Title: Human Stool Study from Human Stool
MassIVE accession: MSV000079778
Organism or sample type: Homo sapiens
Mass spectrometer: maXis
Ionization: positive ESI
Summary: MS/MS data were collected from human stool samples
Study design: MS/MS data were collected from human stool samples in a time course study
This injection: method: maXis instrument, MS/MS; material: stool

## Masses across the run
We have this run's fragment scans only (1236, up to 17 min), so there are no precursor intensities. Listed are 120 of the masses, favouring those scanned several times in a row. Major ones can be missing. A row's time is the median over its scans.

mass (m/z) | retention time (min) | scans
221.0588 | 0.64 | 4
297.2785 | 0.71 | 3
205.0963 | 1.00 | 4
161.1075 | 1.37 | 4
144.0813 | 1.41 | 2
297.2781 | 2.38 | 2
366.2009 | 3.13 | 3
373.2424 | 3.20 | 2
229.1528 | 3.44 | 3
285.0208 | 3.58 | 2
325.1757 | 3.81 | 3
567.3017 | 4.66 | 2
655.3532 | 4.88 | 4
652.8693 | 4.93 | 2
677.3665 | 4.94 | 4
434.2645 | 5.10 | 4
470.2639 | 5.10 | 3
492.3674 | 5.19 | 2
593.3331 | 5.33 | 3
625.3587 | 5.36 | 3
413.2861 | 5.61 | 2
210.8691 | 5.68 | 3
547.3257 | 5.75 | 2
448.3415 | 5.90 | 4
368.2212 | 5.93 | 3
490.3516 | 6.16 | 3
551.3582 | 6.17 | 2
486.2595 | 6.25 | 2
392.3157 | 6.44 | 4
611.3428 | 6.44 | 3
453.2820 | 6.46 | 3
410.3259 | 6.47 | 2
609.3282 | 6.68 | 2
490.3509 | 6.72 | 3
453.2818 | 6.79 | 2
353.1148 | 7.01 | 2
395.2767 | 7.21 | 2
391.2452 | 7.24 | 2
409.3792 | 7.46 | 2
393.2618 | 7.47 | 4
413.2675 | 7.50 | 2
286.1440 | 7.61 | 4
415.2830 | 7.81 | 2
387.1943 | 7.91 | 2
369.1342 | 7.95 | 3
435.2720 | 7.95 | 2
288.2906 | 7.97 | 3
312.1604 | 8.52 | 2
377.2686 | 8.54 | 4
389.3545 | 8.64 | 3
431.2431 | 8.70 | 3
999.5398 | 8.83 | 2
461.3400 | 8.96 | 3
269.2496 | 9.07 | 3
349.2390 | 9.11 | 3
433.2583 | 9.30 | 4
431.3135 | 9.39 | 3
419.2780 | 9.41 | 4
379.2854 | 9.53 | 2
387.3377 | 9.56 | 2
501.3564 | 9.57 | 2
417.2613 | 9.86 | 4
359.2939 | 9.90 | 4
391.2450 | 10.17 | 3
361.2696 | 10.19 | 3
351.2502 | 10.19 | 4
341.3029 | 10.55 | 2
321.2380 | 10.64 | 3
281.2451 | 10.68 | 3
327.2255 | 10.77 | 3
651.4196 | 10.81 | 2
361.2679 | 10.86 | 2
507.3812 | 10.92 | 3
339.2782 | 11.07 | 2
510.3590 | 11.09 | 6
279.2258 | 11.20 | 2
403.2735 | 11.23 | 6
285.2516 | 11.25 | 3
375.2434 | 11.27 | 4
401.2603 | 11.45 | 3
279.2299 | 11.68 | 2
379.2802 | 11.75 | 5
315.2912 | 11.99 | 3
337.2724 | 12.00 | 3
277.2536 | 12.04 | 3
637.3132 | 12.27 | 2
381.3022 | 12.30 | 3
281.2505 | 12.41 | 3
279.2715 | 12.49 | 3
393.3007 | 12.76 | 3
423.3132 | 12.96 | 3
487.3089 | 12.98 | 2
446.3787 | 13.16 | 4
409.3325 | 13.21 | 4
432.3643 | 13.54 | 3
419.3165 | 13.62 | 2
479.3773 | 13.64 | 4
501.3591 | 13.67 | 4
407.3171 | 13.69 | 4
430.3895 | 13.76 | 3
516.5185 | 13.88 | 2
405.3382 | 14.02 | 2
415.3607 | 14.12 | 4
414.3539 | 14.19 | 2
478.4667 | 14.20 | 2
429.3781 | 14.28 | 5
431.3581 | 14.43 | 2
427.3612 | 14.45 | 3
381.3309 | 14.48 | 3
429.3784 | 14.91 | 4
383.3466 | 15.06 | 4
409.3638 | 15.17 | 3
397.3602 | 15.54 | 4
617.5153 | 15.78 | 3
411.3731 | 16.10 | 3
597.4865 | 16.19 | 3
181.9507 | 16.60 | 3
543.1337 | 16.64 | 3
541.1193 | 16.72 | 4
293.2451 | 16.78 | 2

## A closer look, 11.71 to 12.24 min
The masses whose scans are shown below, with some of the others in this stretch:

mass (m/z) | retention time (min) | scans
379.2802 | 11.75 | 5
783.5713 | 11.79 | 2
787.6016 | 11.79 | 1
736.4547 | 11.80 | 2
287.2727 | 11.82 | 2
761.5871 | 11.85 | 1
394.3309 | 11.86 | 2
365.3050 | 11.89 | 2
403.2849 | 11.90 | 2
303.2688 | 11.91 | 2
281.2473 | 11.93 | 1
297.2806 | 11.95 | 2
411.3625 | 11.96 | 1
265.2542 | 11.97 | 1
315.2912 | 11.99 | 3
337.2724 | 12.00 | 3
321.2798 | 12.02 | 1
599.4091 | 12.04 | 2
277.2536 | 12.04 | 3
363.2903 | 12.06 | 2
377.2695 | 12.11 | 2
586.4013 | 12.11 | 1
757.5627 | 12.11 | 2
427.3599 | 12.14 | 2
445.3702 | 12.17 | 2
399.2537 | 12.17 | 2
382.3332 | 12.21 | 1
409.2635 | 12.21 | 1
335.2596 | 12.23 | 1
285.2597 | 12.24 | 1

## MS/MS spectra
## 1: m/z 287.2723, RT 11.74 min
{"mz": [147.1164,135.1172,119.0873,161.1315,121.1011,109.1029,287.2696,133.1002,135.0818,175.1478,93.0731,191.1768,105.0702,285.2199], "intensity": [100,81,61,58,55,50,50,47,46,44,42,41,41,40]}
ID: Ion formula probably C21H35+. This scan alone may not settle the call.
Peak formulas, by exact mass:
105.0702: C8H9+
109.1029: C8H13+
119.0873: C9H11+
121.1011: C9H13+
133.1002: C10H13+
135.1172: C10H15+
147.1164: C11H15+
161.1315: C12H17+
175.1478: C13H19+

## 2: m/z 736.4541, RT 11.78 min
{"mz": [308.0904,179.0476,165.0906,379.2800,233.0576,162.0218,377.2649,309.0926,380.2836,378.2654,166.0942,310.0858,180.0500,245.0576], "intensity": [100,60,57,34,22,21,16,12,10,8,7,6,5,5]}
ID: Likely formula C39H65N3O8S ([M+H]+, ion C39H66N3O8S+).
Peak formulas, by exact mass:
162.0218: C5H8NO3S+
165.0906: C10H13O2+

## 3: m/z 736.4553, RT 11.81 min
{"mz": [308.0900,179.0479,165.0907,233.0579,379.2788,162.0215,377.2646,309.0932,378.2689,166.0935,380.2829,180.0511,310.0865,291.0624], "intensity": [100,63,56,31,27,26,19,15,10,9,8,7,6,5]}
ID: Likely formula C39H65N3O8S ([M+H]+, ion C39H66N3O8S+).
Peak formulas, by exact mass:
162.0215: C5H8NO3S+
165.0907: C10H13O2+

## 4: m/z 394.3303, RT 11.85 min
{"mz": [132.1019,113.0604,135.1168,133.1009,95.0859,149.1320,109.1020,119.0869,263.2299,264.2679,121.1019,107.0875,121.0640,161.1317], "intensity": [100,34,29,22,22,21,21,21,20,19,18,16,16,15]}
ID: Ion formula probably C24H44NO3+.
Peak formulas, by exact mass:
95.0859: C7H11+
107.0875: C8H11+
109.1020: C8H13+
113.0604: C6H9O2+
119.0869: C9H11+
121.0640: C8H9O+
121.1019: C9H13+
132.1019: C6H14NO2+
133.1009: C10H13+
135.1168: C10H15+
149.1320: C11H17+
161.1317: C12H17+
264.2679: C18H34N+

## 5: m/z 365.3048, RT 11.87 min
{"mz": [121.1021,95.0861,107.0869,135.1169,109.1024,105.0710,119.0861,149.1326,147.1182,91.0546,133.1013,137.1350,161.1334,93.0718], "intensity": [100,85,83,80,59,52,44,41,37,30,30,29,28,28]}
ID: Composition C23H41O3+; not identified further.
Peak formulas, by exact mass:
91.0546: C7H7+
93.0718: C7H9+
95.0861: C7H11+
105.0710: C8H9+
107.0869: C8H11+
109.1024: C8H13+
119.0861: C9H11+
121.1021: C9H13+
133.1013: C10H13+
135.1169: C10H15+
147.1182: C11H15+
149.1326: C11H17+
161.1334: C12H17+

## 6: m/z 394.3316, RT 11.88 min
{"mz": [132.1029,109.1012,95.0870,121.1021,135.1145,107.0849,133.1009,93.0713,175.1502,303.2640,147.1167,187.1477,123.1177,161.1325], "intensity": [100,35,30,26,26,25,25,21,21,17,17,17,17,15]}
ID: Likely formula C24H43NO3 ([M+H]+, ion C24H44NO3+).
Peak formulas, by exact mass:
93.0713: C7H9+
95.0870: C7H11+
107.0849: C8H11+
109.1012: C8H13+
121.1021: C9H13+
123.1177: C9H15+
132.1029: C6H14NO2+
133.1009: C10H13+
147.1167: C11H15+
161.1325: C12H17+
175.1502: C13H19+
187.1477: C14H19+

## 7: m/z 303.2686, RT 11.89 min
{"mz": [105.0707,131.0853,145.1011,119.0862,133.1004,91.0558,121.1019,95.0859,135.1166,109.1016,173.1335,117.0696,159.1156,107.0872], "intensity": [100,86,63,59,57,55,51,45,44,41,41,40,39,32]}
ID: Composition C21H35O+; not identified further.
Peak formulas, by exact mass:
91.0558: C7H7+
95.0859: C7H11+
105.0707: C8H9+
107.0872: C8H11+
109.1016: C8H13+
117.0696: C9H9+
119.0862: C9H11+
121.1019: C9H13+
131.0853: C10H11+
133.1004: C10H13+
135.1166: C10H15+
145.1011: C11H13+
159.1156: C12H15+
173.1335: C13H17+

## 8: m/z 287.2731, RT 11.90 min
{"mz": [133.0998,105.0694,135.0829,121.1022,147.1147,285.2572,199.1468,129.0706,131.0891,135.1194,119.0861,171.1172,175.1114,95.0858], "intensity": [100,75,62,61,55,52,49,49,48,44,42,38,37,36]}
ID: Ion formula probably C21H35+. This scan alone may not settle the call. Some main peaks are unassigned, so the spectrum may be mixed.

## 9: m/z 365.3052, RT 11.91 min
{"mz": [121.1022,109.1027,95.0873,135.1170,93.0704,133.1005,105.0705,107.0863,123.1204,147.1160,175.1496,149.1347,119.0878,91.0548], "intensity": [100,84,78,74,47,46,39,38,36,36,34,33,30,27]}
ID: Composition C23H41O3+; not identified further.
Peak formulas, by exact mass:
91.0548: C7H7+
93.0704: C7H9+
95.0873: C7H11+
105.0705: C8H9+
107.0863: C8H11+
109.1027: C8H13+
119.0878: C9H11+
121.1022: C9H13+
133.1005: C10H13+
135.1170: C10H15+
147.1160: C11H15+
149.1347: C11H17+
175.1496: C13H19+

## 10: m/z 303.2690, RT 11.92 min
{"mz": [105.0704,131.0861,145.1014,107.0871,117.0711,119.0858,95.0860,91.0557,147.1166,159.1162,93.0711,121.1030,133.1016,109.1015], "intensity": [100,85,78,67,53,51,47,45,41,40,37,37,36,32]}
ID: Composition C21H35O+; not identified further.
Peak formulas, by exact mass:
91.0557: C7H7+
93.0711: C7H9+
95.0860: C7H11+
105.0704: C8H9+
107.0871: C8H11+
109.1015: C8H13+
117.0711: C9H9+
119.0858: C9H11+
121.1030: C9H13+
131.0861: C10H11+
133.1016: C10H13+
145.1014: C11H13+
147.1166: C11H15+
159.1162: C12H15+

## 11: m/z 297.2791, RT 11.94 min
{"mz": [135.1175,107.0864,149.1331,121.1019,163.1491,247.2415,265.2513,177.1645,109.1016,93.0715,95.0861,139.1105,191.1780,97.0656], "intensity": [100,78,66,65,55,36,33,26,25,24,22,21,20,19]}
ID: A weak lead: FA 18:1 methyl ester, C19H36O2, [M+H]+.
Peak formulas, by exact mass:
93.0715: C7H9+
95.0861: C7H11+
97.0656: C6H9O+
107.0864: C8H11+
109.1016: C8H13+
121.1019: C9H13+
135.1175: C10H15+
139.1105: C9H15O+
149.1331: C11H17+
163.1491: C12H19+
247.2415: C18H31+
265.2513: C18H33O+ loss of CH4O

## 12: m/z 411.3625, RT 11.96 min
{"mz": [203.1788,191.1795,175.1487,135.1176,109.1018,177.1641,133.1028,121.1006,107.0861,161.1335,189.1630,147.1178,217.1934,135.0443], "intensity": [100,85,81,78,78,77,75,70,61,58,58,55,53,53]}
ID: Likely formula C29H46O ([M+H]+, ion C29H47O+).
Peak formulas, by exact mass:
107.0861: C8H11+
109.1018: C8H13+
121.1006: C9H13+
133.1028: C10H13+
135.1176: C10H15+
147.1178: C11H15+
161.1335: C12H17+
175.1487: C13H19+
177.1641: C13H21+
189.1630: C14H21+
191.1795: C14H23+
203.1788: C15H23+
217.1934: C16H25+
Structure candidates for C29H46O [M+H]+, most likely first:
CC1(C)CCC2CCC3(C)C(=CCC4C5(C)CCC(=O)C(C)(C)C5CCC43C)C2C1 (0.29)
CC1CCC2(C)CCC3(C)C(=CCC4C5(C)CCC(=O)C(C)C5CCC43C)C2C1C (0.03)
something else (0.68)

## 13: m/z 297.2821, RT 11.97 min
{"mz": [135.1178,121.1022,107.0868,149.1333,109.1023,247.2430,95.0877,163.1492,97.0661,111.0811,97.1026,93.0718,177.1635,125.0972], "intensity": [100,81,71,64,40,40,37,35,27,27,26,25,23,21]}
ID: A weak lead: FA 18:1 methyl ester, C19H36O2, [M+H]+.
Peak formulas, by exact mass:
93.0718: C7H9+
95.0877: C7H11+
97.0661: C6H9O+
97.1026: C7H13+
107.0868: C8H11+
109.1023: C8H13+
111.0811: C7H11O+
121.1022: C9H13+
125.0972: C8H13O+
135.1178: C10H15+
149.1333: C11H17+
163.1492: C12H19+
247.2430: C18H31+

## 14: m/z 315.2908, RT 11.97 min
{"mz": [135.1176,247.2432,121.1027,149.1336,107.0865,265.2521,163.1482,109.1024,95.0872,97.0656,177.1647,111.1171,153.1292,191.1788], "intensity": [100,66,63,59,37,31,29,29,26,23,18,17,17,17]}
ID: Likely formula C19H38O3 ([M+H]+, ion C19H39O3+).
Peak formulas, by exact mass:
95.0872: C7H11+
97.0656: C6H9O+
107.0865: C8H11+
109.1024: C8H13+
111.1171: C8H15+
121.1027: C9H13+
135.1176: C10H15+
149.1336: C11H17+
153.1292: C10H17O+
163.1482: C12H19+
247.2432: C18H31+
265.2521: C18H33O+

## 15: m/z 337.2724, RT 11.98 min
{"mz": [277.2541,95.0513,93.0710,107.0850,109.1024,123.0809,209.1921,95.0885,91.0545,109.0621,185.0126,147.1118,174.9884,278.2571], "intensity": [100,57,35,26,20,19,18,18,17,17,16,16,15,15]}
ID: Comes out with scan 14, and the two masses fit one molecule, C19H38O3, as [M+H]+ there and [M+Na]+ here. The ion is then C19H38NaO3+.
Peak formulas, by exact mass:
91.0545: C7H7+
93.0710: C7H9+
95.0513: C6H7O+
109.0621: C5H10NaO+
109.1024: C8H13+
123.0809: C8H11O+
209.1921: C14H25O+

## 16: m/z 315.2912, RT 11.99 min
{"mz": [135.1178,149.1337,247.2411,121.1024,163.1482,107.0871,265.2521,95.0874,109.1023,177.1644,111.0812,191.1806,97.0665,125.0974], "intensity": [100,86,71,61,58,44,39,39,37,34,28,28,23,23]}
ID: Likely formula C19H38O3 ([M+H]+, ion C19H39O3+).
Peak formulas, by exact mass:
95.0874: C7H11+
97.0665: C6H9O+
107.0871: C8H11+
109.1023: C8H13+
111.0812: C7H11O+
121.1024: C9H13+
125.0974: C8H13O+
135.1178: C10H15+
149.1337: C11H17+
163.1482: C12H19+
247.2411: C18H31+
265.2521: C18H33O+

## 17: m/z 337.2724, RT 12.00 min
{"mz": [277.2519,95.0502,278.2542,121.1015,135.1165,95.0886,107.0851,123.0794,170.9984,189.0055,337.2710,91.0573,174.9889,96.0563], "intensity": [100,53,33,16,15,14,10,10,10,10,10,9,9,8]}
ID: Elutes with scan 14, and the two masses fit one molecule, C19H38O3, as [M+H]+ there and [M+Na]+ here. The ion is then C19H38NaO3+.
Peak formulas, by exact mass:
95.0502: C6H7O+
121.1015: C9H13+
277.2519: C17H34NaO+ loss of C2H4O2
337.2710: C19H38NaO3+ (precursor)

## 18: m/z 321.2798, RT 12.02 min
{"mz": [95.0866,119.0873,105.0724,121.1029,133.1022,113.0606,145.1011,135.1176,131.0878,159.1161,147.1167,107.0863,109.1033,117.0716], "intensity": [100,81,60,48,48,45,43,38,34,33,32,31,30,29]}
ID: Composition C21H37O2+; not identified further.
Peak formulas, by exact mass:
95.0866: C7H11+
107.0863: C8H11+
109.1033: C8H13+
113.0606: C6H9O2+
117.0716: C9H9+
119.0873: C9H11+
121.1029: C9H13+
131.0878: C10H11+
133.1022: C10H13+
135.1176: C10H15+
145.1011: C11H13+
147.1167: C11H15+
159.1161: C12H15+

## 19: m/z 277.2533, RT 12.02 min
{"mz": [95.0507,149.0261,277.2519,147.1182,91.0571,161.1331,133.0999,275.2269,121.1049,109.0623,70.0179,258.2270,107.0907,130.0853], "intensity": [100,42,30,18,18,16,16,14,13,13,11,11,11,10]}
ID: Ion formula probably C19H33O+.
Peak formulas, by exact mass:
95.0507: C6H7O+
133.0999: C10H13+
147.1182: C11H15+
161.1331: C12H17+
277.2519: C19H33O+ (precursor)
Structure candidates for C19H32O [M+H]+, most likely first:
5alpha-Androstan-17beta-ol, CC12CCC3C(CCC4CCCCC43C)C1CCC2O (0.14)
5-(1-hydroxybutan-2-yl)isolongifol-5-ene, CCC(CO)C1=C2C(C)(C)C3CCC2(C3)C(C)(C)CC1 (0.08)
1-decoxy-4-propan-2-ylbenzene, CCCCCCCCCCOc1ccc(C(C)C)cc1 (0.07)
something else (0.71)

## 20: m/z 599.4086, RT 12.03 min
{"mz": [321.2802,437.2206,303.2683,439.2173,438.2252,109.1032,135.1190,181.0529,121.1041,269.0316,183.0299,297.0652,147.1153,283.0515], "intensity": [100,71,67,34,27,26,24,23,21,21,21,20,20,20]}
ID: Fragments with one fitting formula: 135.1190 C10H15+, 109.1032 C8H13+.

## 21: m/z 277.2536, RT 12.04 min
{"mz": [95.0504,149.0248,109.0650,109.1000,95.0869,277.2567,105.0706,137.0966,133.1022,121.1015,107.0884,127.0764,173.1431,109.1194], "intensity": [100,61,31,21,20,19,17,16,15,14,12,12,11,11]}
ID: Ion formula probably C19H33O+.
Peak formulas, by exact mass:
95.0504: C6H7O+
95.0869: C7H11+
105.0706: C8H9+
109.0650: C7H9O+
109.1000: C8H13+
121.1015: C9H13+
133.1022: C10H13+
137.0966: C9H13O+
277.2567: C19H33O+ (precursor)
Structure candidates for C19H32O [M+H]+, most likely first:
2-[(E)-pentadec-1-enyl]furan, CCCCCCCCCCCCCC=Cc1ccco1 (0.22)
something else (0.78)

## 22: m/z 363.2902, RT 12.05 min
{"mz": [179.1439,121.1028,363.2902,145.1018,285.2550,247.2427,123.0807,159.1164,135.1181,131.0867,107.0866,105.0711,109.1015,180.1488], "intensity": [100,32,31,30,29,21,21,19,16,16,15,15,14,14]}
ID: Composition C23H39O3+; not identified further. This scan alone may not settle the call.
Peak formulas, by exact mass:
105.0711: C8H9+
107.0866: C8H11+
109.1015: C8H13+
121.1028: C9H13+
123.0807: C8H11O+
131.0867: C10H11+
135.1181: C10H15+
145.1018: C11H13+
159.1164: C12H15+
179.1439: C12H19O+
247.2427: C18H31+
363.2902: C23H39O3+ (precursor)

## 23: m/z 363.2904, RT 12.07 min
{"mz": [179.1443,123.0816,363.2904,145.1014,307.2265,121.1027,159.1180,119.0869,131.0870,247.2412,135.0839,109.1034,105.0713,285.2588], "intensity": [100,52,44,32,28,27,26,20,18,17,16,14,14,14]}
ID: Ion formula probably C23H39O3+.
Peak formulas, by exact mass:
105.0713: C8H9+
109.1034: C8H13+
119.0869: C9H11+
121.1027: C9H13+
123.0816: C8H11O+
131.0870: C10H11+
145.1014: C11H13+
159.1180: C12H15+
179.1443: C12H19O+
247.2412: C18H31+
285.2588: C21H33+ loss of C2H6O3
307.2265: C19H31O3+ loss of C4H8
363.2904: C23H39O3+ (precursor)
Structure candidates for C23H38O3 [M+H]+, most likely first:
COC1CC2CC(C)(O)CCC2(C)C2CCC3(C)C(C(C)=O)CCC3C12 (0.22)
COC1CC2C(CCC3CC(C)(O)CCC32C)C2CCC(C(C)=O)C12C (0.13)
something else (0.65)

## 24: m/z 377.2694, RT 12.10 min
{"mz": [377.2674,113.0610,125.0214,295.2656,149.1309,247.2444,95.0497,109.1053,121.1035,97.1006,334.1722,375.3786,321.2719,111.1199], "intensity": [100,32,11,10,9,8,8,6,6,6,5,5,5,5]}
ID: Ion formula probably C23H37O4+. This scan alone may not settle the call.
Peak formulas, by exact mass:
95.0497: C6H7O+
97.1006: C7H13+
113.0610: C6H9O2+
247.2444: C18H31+
295.2656: C19H35O2+ loss of C4H2O2
377.2674: C23H37O4+ (precursor)
Structure candidates for C23H36O4 [M+H]+, most likely first:
CC(=O)OC1CCC2(C)C(CCC3C2CCC2(C)C(OC(C)=O)CCC32)C1 (0.09)
CC12CCCCC1CCC1C2CCC2(C)C(OC(=O)CCC(=O)O)CCC12 (0.05)
C=C1CCCC2C1(COC(C)=O)C(C)CC(C)C2(C)C1CC2CCOC2O1 (0.03)
something else (0.83)

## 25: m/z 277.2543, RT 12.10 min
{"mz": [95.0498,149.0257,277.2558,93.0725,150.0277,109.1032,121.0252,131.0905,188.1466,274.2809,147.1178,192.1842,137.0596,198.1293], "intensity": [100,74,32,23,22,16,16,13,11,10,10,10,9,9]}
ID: Ion formula probably C19H33O+. This scan alone may not settle the call. Some main peaks are unassigned, so the spectrum may be mixed.

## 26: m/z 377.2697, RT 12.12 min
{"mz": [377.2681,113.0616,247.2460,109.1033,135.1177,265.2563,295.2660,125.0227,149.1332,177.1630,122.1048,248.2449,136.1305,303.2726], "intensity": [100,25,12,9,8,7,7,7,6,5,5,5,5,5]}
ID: Ion formula probably C23H37O4+.
Peak formulas, by exact mass:
109.1033: C8H13+
113.0616: C6H9O2+
125.0227: C6H5O3+
135.1177: C10H15+
149.1332: C11H17+
177.1630: C13H21+
265.2563: C18H33O+
295.2660: C19H35O2+ loss of C4H2O2
303.2726: C21H35O+ loss of C2H2O3
377.2681: C23H37O4+ (precursor)
Structure candidates for C23H36O4 [M+H]+, most likely first:
CC(=O)OC1CCC2(C)C(CCC3C2CCC2(C)C(OC(C)=O)CCC32)C1 (0.14)
CC12CCCCC1CCC1C2CCC2(C)C(OC(=O)CCC(=O)O)CCC12 (0.08)
C=C1CCCC2C1(COC(C)=O)C(C)CC(C)C2(C)C1CC2CCOC2O1 (0.05)
something else (0.73)

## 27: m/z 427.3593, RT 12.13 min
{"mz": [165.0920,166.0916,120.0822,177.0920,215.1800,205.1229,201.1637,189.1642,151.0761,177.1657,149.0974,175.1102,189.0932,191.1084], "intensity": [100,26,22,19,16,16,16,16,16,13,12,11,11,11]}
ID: Ranked ion formulas (unconfirmed): C29H47O2+ 0.87; C24H47N2O4+ 0.13. Assuming C29H47O2+: assigned ions: 215.1800 C16H23+, 205.1229 C13H17O2+, 201.1637 C15H21+, 191.1084 C12H15O2+, 189.1642 C14H21+, 189.0932 C12H13O2+, 177.1657 C13H21+, 177.0920 C11H13O2+, 165.0920 C10H13O2+, 151.0761 C9H11O2+, 149.0974 C10H13O+.

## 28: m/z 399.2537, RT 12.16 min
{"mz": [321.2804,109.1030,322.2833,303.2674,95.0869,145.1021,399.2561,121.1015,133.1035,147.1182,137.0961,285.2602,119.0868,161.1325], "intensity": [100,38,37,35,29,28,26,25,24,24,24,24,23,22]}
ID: Ion formula probably C23H36NaO4+. Another ion of the same compound would help confirm this.
Peak formulas, by exact mass:
95.0869: C7H11+
109.1030: C8H13+
119.0868: C9H11+
121.1015: C9H13+
133.1035: C10H13+
137.0961: C9H13O+
145.1021: C11H13+
147.1182: C11H15+
285.2602: C21H33+
399.2561: C23H36NaO4+ (precursor)

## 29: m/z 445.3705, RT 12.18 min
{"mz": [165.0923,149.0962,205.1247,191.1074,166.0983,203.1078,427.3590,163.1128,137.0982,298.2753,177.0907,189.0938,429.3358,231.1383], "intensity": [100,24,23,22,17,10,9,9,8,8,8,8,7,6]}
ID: Composition C29H49O3+; not identified further. Class: Prenol lipids.
Peak formulas, by exact mass:
137.0982: C9H13O+
149.0962: C10H13O+
163.1128: C11H15O+
165.0923: C10H13O2+
177.0907: C11H13O2+
189.0938: C12H13O2+
191.1074: C12H15O2+
203.1078: C13H15O2+
205.1247: C13H17O2+
231.1383: C15H19O2+
427.3590: C29H47O2+ loss of H2O
429.3358: C28H45O3+ loss of CH4

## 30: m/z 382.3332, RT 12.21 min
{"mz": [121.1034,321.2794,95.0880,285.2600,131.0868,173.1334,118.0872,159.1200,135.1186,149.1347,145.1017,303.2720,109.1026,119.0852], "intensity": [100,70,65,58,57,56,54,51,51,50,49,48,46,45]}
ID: Fragments with one fitting formula: 149.1347 C11H17+, 135.1186 C10H15+, 121.1034 C9H13+, 118.0872 C5H12NO2+, 109.1026 C8H13+.

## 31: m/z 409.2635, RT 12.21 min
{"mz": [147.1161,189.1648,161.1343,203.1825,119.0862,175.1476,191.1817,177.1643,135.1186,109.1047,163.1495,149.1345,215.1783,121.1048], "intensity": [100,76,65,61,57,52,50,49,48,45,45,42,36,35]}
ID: Fragments with one fitting formula: 163.1495 C12H19+, 149.1345 C11H17+, 135.1186 C10H15+.

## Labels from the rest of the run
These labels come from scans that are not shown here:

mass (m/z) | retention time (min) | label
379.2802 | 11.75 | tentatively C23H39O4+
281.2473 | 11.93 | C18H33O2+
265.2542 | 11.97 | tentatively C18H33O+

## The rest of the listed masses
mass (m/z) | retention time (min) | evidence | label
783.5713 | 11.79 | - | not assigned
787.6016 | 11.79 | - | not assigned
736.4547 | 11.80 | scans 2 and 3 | probably C39H65N3O8S [M+H]+
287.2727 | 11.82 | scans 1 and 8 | tentatively C21H35+
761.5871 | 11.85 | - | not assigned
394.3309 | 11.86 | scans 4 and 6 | probably C24H43NO3 [M+H]+
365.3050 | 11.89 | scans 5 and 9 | C23H41O3+
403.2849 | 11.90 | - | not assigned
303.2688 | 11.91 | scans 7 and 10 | C21H35O+
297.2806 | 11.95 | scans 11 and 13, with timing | tentatively FA 18:1 methyl ester, C19H36O2 [M+H]+, though it may just be [M+H-H2O]+ of the molecule that gives 315.2912 (C19H38O3)
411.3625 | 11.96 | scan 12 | probably C29H46O [M+H]+
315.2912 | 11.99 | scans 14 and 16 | probably C19H38O3 [M+H]+
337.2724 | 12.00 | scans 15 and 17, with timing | probably [M+Na]+ of the molecule that gives 315.2912 (C19H38O3)
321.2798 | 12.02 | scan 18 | C21H37O2+
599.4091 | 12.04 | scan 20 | not assigned
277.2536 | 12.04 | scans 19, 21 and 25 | tentatively C19H33O+
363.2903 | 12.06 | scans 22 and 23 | probably C23H39O3+
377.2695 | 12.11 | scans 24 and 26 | tentatively C23H37O4+
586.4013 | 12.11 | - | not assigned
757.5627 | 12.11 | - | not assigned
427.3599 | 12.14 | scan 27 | not assigned
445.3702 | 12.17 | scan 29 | C29H49O3+
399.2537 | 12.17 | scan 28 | tentatively C23H36NaO4+
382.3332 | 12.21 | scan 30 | not assigned
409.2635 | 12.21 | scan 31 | not assigned
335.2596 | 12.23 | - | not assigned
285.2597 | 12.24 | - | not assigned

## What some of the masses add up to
- At 11.99 min, 2 masses probably come from one molecule, C19H38O3: 315.2912 [M+H]+ and 337.2724 [M+Na]+.